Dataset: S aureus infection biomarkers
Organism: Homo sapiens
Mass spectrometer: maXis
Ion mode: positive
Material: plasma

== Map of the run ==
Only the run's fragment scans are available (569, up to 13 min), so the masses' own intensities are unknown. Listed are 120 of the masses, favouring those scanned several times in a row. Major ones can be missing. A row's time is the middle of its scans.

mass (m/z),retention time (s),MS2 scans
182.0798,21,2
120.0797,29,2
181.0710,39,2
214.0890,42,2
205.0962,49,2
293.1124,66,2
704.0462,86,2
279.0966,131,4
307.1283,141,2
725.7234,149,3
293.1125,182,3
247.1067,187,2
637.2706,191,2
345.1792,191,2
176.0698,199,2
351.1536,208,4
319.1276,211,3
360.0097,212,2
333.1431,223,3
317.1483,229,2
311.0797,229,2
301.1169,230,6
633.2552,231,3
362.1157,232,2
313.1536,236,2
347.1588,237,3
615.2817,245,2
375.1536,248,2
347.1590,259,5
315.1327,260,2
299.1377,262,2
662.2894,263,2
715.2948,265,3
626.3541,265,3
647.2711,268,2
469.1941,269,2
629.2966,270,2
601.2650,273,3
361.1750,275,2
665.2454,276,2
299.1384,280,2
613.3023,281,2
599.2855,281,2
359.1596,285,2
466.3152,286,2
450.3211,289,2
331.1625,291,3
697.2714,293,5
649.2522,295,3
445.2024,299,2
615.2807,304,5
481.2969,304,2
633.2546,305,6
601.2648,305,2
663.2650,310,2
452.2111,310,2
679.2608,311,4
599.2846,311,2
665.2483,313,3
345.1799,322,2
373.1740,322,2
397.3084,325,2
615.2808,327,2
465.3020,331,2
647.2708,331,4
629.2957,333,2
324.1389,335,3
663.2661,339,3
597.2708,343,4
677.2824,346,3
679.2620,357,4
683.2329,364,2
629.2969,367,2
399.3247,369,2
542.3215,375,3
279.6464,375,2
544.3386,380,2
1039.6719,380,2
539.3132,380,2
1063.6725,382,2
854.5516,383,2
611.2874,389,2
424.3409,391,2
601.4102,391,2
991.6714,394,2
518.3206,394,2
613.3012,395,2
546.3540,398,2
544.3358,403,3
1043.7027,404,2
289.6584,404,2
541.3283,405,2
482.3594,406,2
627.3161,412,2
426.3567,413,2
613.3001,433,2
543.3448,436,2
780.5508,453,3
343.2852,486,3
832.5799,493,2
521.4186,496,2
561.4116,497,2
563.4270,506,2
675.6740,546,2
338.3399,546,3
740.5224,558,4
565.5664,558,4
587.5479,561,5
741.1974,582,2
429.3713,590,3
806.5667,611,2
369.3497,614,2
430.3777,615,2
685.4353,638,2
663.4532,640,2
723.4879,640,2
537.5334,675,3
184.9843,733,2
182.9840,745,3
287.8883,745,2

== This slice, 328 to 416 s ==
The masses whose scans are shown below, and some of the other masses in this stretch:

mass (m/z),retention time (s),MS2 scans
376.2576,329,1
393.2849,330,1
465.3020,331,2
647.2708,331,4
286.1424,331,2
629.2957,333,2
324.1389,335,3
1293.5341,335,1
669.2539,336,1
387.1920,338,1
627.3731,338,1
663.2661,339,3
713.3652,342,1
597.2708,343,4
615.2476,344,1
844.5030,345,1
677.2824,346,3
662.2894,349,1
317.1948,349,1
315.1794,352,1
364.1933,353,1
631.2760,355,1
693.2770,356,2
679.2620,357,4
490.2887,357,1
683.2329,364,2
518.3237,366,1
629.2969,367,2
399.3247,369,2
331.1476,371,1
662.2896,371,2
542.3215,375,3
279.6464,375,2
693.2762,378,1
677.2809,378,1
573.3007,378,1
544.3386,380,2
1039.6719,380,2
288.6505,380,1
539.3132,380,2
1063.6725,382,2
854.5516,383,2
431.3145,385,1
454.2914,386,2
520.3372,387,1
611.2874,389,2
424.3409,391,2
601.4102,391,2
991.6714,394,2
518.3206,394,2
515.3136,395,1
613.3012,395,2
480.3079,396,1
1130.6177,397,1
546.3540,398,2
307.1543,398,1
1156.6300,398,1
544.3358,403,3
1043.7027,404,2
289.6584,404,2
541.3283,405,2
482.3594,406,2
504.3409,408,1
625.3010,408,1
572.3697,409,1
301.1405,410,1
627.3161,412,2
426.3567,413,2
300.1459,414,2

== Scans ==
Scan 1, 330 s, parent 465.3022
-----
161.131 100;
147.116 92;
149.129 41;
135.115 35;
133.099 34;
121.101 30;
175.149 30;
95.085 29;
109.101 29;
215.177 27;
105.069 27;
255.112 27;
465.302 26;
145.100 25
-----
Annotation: The ion is C27H45O4S+. Estimated probability 0.98. Likely class: Steroids and steroid derivatives.
Peak assignments:
- 95.085 = C7H11+
- 105.069 = C8H9+
- 109.101 = C8H13+
- 121.101 = C9H13+
- 133.099 = C10H13+
- 135.115 = C10H15+
- 145.100 = C11H13+
- 147.116 = C11H15+
- 161.131 = C12H17+
- 175.149 = C10H23S+
- 215.177 = C16H23+
- 465.302 = C27H45O4S+ (precursor)

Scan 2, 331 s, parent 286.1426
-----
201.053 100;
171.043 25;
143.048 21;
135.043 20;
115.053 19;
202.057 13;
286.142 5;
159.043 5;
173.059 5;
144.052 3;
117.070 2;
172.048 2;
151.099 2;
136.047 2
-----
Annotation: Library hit: Piperine; C17H19NO3; [M+H]+; O=C(C=CC=Cc1ccc2c(c1)OCO2)N1CCCCC1. (Alkaloids and derivatives).
Peak assignments:
- 115.053 = C9H7+
- 135.043 = C8H7O2+
- 143.048 = C10H7O+
- 159.043 = C10H7O2+
- 171.043 = C11H7O2+
- 173.059 = C11H9O2+ from *C=CC=Cc1ccc2c(c1)OCO2
- 201.053 = C12H9O3+ from *C(=O)C=CC=Cc1ccc2c(c1)OCO2
- 286.142 = C17H20NO3+ (precursor)

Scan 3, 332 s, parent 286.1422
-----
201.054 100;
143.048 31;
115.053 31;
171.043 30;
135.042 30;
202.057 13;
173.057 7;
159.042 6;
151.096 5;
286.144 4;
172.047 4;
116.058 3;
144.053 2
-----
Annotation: Level 2: Piperine | C17H19NO3 | [M+H]+ | O=C(C=CC=Cc1ccc2c(c1)OCO2)N1CCCCC1. Compound class: Alkaloids and derivatives.
Peak assignments:
- 115.053 = C9H7+
- 135.042 = C8H7O2+
- 143.048 = C10H7O+
- 159.042 = C10H7O2+
- 171.043 = C11H7O2+
- 201.054 = C12H9O3+ from *C(=O)C=CC=Cc1ccc2c(c1)OCO2
- 286.144 = C17H20NO3+ (precursor)

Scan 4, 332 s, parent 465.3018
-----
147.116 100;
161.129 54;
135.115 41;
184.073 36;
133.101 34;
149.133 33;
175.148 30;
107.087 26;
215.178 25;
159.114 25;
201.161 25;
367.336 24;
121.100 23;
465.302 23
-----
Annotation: Small ions: 149.133 C11H17+, 147.116 C11H15+, 133.101 C10H13+, 121.100 C9H13+.

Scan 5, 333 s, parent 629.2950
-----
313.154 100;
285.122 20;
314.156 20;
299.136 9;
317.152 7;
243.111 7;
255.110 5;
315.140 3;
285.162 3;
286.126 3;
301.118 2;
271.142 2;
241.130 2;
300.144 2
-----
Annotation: Ion formula probably C35H41N4O7+. Estimated probability 0.69. Likely class: Tetrapyrroles and derivatives.
Peak assignments:
- 243.111 = C14H15N2O2+
- 255.110 = C15H15N2O2+
- 285.122 = C16H17N2O3+
- 299.136 = C17H19N2O3+
- 313.154 = C18H21N2O3+
- 317.152 = C22H21O2+

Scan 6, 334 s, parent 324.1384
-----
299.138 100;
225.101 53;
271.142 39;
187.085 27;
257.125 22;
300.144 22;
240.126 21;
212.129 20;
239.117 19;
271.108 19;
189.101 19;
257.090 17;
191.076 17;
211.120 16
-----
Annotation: Reads as calcium adduct ion (CaC16H27NOCl+). Estimated probability 0.65.

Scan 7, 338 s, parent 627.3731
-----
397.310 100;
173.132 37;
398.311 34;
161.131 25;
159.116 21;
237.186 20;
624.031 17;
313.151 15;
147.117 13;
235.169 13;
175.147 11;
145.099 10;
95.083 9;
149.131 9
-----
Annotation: Ion formula probably C33H55O11+. Estimated probability 0.55. Likely class: Steroids and steroid derivatives.
Peak assignments:
- 145.099 = C11H13+
- 147.117 = C11H15+
- 149.131 = C11H17+
- 159.116 = C12H15+
- 161.131 = C12H17+
- 173.132 = C13H17+
- 175.147 = C13H19+
- 235.169 = C15H23O2+
- 397.310 = C27H41O2+

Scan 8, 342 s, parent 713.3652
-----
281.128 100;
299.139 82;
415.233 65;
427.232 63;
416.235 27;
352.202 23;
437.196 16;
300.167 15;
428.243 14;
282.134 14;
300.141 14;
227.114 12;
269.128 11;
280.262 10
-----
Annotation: Ion formula probably C39H49N6O7+. Estimated probability 0.54.
Peak assignments:
- 269.128 = C16H17N2O2+
- 280.262 = C18H34NO+
- 281.128 = C17H17N2O2+

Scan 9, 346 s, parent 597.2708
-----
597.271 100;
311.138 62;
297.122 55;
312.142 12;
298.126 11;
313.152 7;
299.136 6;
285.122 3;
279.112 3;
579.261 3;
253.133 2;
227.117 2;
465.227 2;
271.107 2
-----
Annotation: Likely formula C34H36N4O6 ([M+H]+, ion C34H37N4O6+). Estimated probability 0.91. Likely class: Tetrapyrroles and derivatives.
Peak assignments:
- 279.112 = C17H15N2O2+
- 285.122 = C16H17N2O3+
- 297.122 = C17H17N2O3+
- 299.136 = C17H19N2O3+
- 311.138 = C18H19N2O3+
- 313.152 = C18H21N2O3+
- 579.261 = C34H35N4O5+
- 597.271 = C34H37N4O6+ (precursor)
Ranked candidates for C34H36N4O6 [M+H]+:
- C=CC1=C(C)C(C=c2[nH]c(=Cc3[nH]c(C=C4NC(=O)C(C)=C4C=C)c(C)c3CCC(=O)O)c(CCC(=O)OC)c2C)=NC1=O (in silico) (0.05)
- C=CC1=C(C)C(C=c2[nH]c(=Cc3[nH]c(C=C4NC(=O)C(C)=C4C=C)c(C)c3CCC(=O)OC)c(CCC(=O)O)c2C)=NC1=O (in silico) (0.05)
- something else (0.90)

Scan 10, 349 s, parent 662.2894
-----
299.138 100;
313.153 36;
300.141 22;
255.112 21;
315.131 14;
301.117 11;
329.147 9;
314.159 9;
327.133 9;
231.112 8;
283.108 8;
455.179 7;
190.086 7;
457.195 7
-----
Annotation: Formula candidates: C30H49NO13P+ 0.09.

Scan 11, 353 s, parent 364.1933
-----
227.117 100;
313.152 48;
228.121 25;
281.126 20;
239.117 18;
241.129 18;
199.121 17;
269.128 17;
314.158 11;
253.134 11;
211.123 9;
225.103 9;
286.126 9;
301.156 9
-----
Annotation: Reads as metal adduct ion. Estimated probability 0.51.

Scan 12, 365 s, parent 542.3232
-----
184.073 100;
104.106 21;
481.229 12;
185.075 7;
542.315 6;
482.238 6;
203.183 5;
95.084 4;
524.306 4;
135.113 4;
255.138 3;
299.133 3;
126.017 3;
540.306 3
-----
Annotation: LPC 20:5, C28H48NO7P, [M+H]+; lysophosphatidylcholine by its class-specific fragments. The chain is known only by its carbons and double bonds.
Peak assignments:
- 104.106 = C5H14NO+
- 184.073 = C5H15NO4P+
- 542.315 = C28H49NO7P+ (precursor)

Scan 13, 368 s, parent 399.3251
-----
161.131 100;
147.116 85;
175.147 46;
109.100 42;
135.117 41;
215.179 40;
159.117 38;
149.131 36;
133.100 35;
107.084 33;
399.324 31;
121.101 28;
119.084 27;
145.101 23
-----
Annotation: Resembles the [M+H-2H2O]+ spectrum of 5beta-Cholestane-3alpha,7alpha,26-triol (CC(CO)CCCC(C)C1CCC2C3C(O)CC4CC(O)CCC4(C)C3CCC12C, m/z 385.3465); the precursor differs by +O -H2. Ion formula C27H43O2+. Reads as CH2 oxidized to a carbonyl.
Peak assignments:
- 107.084 = C8H11+
- 109.100 = C8H13+
- 119.084 = C9H11+
- 121.101 = C9H13+
- 133.100 = C10H13+
- 135.117 = C10H15+
- 145.101 = C11H13+
- 147.116 = C11H15+
- 149.131 = C11H17+
- 161.131 = C12H17+
- 175.147 = C13H19+
- 215.179 = C16H23+
- 399.324 = C27H43O2+ (precursor)

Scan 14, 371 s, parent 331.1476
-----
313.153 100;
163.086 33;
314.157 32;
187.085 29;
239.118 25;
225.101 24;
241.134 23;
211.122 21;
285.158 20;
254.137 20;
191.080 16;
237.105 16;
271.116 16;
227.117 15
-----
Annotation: Reads as calcium adduct ion (CaC14H29NO3S+). Estimated probability 0.57.

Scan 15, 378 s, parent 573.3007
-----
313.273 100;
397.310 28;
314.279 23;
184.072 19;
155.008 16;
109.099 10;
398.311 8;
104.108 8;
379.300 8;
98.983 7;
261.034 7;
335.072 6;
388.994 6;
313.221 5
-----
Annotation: A weak lead: LPI 16:0, C25H49O12P, [M+H]+. Estimated probability 0.66.
Peak assignments:
- 98.983 = H4O4P+
- 313.273 = C19H37O3+
- 335.072 = C9H20O11P+
- 379.300 = C20H43O6+

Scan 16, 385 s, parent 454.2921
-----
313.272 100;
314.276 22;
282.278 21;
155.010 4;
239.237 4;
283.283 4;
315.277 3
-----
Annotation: LPE 16:0, C21H44NO7P, [M+H]+; lysophosphatidylethanolamine by its class-specific fragments.
Peak assignments:
- 155.010 = C3H8O5P+
- 239.237 = C16H31O+
- 282.278 = C18H36NO+
- 313.272 = C19H37O3+

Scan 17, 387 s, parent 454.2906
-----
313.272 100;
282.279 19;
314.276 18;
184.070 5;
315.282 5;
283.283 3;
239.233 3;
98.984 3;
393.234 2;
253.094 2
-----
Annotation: The ion is C21H45NO7P+. Estimated probability 1.00. Likely class: Glycerophospholipids.
Peak assignments:
- 282.279 = C18H36NO+
- 313.272 = C19H37O3+

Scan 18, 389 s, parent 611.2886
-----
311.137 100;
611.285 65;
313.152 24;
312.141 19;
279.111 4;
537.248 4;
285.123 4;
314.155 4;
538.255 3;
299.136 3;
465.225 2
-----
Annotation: Likely formula C35H38N4O6 ([M+H]+, ion C35H39N4O6+). Estimated probability 0.98. Likely class: Tetrapyrroles and derivatives.
Peak assignments:
- 311.137 = C18H19N2O3+
- 313.152 = C18H21N2O3+
- 611.285 = C35H39N4O6+ (precursor)

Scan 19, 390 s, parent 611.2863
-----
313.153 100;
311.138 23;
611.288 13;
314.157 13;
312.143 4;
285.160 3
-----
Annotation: Ion formula probably C35H39N4O6+. Estimated probability 0.74.
Peak assignments:
- 311.138 = C18H19N2O3+
- 313.153 = C18H21N2O3+
- 611.288 = C35H39N4O6+ (precursor)

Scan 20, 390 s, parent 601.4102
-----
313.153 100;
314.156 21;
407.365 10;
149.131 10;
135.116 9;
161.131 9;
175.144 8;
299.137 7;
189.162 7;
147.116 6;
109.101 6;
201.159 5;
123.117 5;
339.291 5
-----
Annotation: Small ions: 147.116 C11H15+, 135.116 C10H15+, 123.117 C9H15+, 109.101 C8H13+.

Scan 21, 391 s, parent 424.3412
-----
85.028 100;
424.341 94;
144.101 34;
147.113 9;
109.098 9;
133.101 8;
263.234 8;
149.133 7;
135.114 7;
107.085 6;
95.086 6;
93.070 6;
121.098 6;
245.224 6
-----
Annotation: Lipid CAR 18:2 (C25H46NO4, [M]+); chains and positions are not fixed. Estimated probability 0.92.
Peak assignments:
- 85.028 = C4H5O2+
- 93.070 = C7H9+
- 95.086 = C7H11+
- 107.085 = C8H11+
- 133.101 = C10H13+
- 144.101 = C7H14NO2+
- 245.224 = C18H29+
- 263.234 = C18H31O+
- 424.341 = C25H46NO4+ (precursor)

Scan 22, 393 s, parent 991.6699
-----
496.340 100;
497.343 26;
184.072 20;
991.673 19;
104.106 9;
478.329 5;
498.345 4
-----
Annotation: The ion is C48H101N2O14P2+. Estimated probability 0.98. Likely class: Glycerophospholipids.
Peak assignments:
- 104.106 = C5H14NO+
- 184.072 = C5H15NO4P+
- 991.673 = C48H101N2O14P2+ (precursor)

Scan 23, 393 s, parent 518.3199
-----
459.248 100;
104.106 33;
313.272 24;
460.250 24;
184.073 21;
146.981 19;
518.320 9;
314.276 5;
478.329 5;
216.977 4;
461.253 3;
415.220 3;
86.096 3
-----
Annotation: C24H50NO7P, [M+Na]+: LPC 16:0 or an isomer (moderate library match). Branching and the place of the chain on the backbone are not determined. (lysophosphatidylcholine).
Peak assignments:
- 86.096 = C5H12N+
- 104.106 = C5H14NO+
- 146.981 = C2H5NaO4P+
- 313.272 = C19H37O3+
- 415.220 = C19H37NaO6P+
- 459.248 = C21H41NaO7P+
- 518.320 = C24H50NNaO7P+ (precursor)

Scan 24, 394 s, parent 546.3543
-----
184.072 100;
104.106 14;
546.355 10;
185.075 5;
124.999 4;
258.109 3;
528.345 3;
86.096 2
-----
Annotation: [M+H]+ of LPC 20:3, C28H52NO7P (rule-based lipid annotation). Double-bond position and branching are not determined.
Peak assignments:
- 104.106 = C5H14NO+
- 124.999 = C2H6O4P+
- 184.072 = C5H15NO4P+
- 546.355 = C28H53NO7P+ (precursor)

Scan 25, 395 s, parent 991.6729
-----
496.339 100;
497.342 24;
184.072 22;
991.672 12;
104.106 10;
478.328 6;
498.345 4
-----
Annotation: Comes out with scan 23, and together they fit one molecule, C24H50NO7P, as [M+Na]+ there and [2M+H]+ here. So this ion is probably C48H101N2O14P2+.
Peak assignments:
- 104.106 = C5H14NO+
- 184.072 = C5H15NO4P+
- 991.672 = C48H101N2O14P2+ (precursor)

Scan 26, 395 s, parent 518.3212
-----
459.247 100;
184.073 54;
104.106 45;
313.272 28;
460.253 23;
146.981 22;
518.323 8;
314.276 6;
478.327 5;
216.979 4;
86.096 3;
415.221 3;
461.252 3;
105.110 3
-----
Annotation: C24H50NO7P, [M+Na]+: LPC 16:0 or an isomer (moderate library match). The spectrum gives chain length, not branching or attachment site. Compound class: lysophosphatidylcholine.
Peak assignments:
- 86.096 = C5H12N+
- 104.106 = C5H14NO+
- 146.981 = C2H5NaO4P+
- 313.272 = C19H37O3+
- 415.221 = C19H37NaO6P+
- 459.247 = C21H41NaO7P+
- 518.323 = C24H50NNaO7P+ (precursor)

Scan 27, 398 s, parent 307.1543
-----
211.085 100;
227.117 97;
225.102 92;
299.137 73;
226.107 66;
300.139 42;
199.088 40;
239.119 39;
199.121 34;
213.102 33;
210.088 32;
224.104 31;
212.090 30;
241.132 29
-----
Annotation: Reads as metal adduct ion. Estimated probability 0.74.

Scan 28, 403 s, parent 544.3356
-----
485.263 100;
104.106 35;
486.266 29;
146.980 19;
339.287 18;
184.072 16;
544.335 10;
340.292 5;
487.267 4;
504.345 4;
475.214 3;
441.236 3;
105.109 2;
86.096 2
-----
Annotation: Likely formula C26H52NO7P ([M+Na]+, ion C26H52NNaO7P+). Estimated probability 0.99. Likely class: Glycerophospholipids.
Peak assignments:
- 104.106 = C5H14NO+
- 146.980 = C2H5NaO4P+
- 485.263 = C23H43NaO7P+
- 544.335 = C26H52NNaO7P+ (precursor)

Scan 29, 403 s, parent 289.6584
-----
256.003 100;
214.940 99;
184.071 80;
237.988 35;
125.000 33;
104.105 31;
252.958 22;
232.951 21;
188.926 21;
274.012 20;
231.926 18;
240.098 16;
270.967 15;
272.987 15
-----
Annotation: Unknown.

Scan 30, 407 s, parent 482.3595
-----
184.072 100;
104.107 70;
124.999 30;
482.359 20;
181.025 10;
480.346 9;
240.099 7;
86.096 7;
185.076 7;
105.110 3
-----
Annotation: C24H52NO6P, seen as [M+H]+: LPC O-16:0. The spectrum gives chain length, not branching or attachment site. (ether lysophosphatidylcholine).
Peak assignments:
- 86.096 = C5H12N+
- 104.107 = C5H14NO+
- 124.999 = C2H6O4P+
- 184.072 = C5H15NO4P+
- 482.359 = C24H53NO6P+ (precursor)

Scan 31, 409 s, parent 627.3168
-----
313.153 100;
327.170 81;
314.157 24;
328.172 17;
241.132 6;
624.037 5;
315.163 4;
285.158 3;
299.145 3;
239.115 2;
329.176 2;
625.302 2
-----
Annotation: Likely formula C36H42N4O6 ([M+H]+, ion C36H43N4O6+). Estimated probability 0.83. Likely class: Tetrapyrroles and derivatives.
Peak assignments:
- 241.132 = C15H17N2O+
- 313.153 = C18H21N2O3+

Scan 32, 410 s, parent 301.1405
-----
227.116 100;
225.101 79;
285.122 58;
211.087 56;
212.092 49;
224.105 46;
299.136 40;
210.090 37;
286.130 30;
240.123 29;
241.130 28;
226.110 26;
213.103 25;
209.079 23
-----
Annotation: Reads as metal adduct ion. Estimated probability 0.62.

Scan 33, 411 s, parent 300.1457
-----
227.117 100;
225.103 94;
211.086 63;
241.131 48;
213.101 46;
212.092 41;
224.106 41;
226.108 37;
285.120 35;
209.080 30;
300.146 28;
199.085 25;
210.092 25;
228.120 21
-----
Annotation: Precursor loses C3H9NO2 to 209.080. Formula candidates: C14H23ClN3O2+ 0.27.

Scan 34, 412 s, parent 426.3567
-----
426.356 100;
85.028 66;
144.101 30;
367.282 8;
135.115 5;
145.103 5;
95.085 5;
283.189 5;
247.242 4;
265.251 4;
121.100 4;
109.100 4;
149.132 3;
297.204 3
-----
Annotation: [M+H]+ of CAR 18:1, C25H47NO4 (rule-based lipid annotation). Double-bond position and branching are not determined.
Peak assignments:
- 85.028 = C4H5O2+
- 95.085 = C7H11+
- 109.100 = C8H13+
- 121.100 = C9H13+
- 135.115 = C10H15+
- 144.101 = C7H14NO2+
- 149.132 = C11H17+
- 247.242 = C18H31+
- 265.251 = C18H33O+
- 283.189 = C16H27O4+
- 297.204 = C17H29O4+
- 367.282 = C22H39O4+
- 426.356 = C25H48NO4+ (precursor)

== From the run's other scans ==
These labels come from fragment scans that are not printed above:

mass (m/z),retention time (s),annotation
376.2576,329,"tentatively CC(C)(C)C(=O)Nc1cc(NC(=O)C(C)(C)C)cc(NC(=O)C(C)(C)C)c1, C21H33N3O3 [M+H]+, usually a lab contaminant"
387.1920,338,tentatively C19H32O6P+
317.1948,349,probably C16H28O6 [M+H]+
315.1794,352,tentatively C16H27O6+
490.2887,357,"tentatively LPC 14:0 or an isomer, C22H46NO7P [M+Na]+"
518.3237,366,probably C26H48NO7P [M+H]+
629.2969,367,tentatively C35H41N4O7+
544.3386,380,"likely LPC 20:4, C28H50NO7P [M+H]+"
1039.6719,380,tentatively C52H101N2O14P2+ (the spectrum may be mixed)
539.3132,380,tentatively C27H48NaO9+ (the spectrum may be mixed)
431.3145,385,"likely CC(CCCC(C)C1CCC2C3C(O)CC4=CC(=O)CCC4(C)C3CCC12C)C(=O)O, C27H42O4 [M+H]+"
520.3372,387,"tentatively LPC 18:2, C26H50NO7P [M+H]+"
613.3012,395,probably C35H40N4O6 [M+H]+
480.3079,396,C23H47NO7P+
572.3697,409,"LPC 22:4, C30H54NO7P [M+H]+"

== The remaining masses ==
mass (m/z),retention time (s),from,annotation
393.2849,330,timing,"probably [M+NH4]+ of the molecule that gives 376.2576 (C21H33N3O3), usually a lab contaminant"
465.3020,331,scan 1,C27H45O4S+
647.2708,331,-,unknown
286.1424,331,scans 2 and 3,"putatively Piperine, C17H19NO3 [M+H]+"
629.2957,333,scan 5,tentatively C35H41N4O7+
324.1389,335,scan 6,probably a calcium adduct ion
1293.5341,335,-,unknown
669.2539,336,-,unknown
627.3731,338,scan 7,tentatively C33H55O11+
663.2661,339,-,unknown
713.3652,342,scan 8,tentatively C39H49N6O7+
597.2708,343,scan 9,probably C34H36N4O6 [M+H]+
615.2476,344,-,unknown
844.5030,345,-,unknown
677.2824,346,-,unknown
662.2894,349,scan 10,unknown
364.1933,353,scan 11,probably a metal adduct ion
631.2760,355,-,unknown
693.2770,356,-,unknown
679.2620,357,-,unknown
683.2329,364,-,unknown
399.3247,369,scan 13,C27H43O2+
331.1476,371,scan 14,probably a calcium adduct ion
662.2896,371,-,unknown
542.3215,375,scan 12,"LPC 20:5, C28H48NO7P [M+H]+"
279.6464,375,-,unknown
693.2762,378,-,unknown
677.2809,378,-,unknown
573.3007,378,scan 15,"tentatively LPI 16:0, C25H49O12P [M+H]+"
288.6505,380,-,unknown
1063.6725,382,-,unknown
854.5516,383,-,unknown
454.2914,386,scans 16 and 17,"LPE 16:0, C21H44NO7P [M+H]+"
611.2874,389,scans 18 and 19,probably C35H38N4O6 [M+H]+
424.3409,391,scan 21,"CAR 18:2, C25H46NO4 [M]+"
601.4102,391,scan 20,unknown
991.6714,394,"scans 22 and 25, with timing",probably [2M+H]+ of the molecule that gives 518.3206 (tentatively LPC 16:0 or an isomer)
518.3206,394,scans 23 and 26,"tentatively LPC 16:0 or an isomer, C24H50NO7P [M+Na]+"
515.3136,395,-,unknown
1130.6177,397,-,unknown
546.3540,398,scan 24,"LPC 20:3, C28H52NO7P [M+H]+"
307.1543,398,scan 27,probably a metal adduct ion
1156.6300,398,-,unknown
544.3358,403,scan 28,probably C26H52NO7P [M+Na]+
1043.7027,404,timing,probably [2M+H]+ of the molecule that gives 544.3358 (C26H52NO7P)
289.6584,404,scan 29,unknown
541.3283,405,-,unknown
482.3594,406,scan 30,"putatively LPC O-16:0, C24H52NO6P [M+H]+"
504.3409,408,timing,probably [M+Na]+ of the molecule that gives 482.3594 (putatively LPC O-16:0)
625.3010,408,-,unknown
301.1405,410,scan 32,probably a metal adduct ion
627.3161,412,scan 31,probably C36H42N4O6 [M+H]+
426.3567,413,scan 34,"CAR 18:1, C25H47NO4 [M+H]+"
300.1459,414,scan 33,unknown

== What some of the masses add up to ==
- At 329 s, 2 masses probably come from one molecule, tentatively CC(C)(C)C(=O)Nc1cc(NC(=O)C(C)(C)C)cc(NC(=O)C(C)(C)C)c1 (C21H33N3O3), usually a lab contaminant: 376.2576 [M+H]+ and 393.2849 [M+NH4]+.
- At 394 s, 2 masses probably come from one molecule, tentatively LPC 16:0 or an isomer (C24H50NO7P): 518.3206 [M+Na]+ and 991.6714 [2M+H]+.
- At 403 s, 2 masses probably come from one molecule, C26H52NO7P: 544.3358 [M+Na]+ and 1043.7027 [2M+H]+.
- At 406 s, 2 masses probably come from one molecule, putatively LPC O-16:0 (C24H52NO6P): 482.3594 [M+H]+ and 504.3409 [M+Na]+.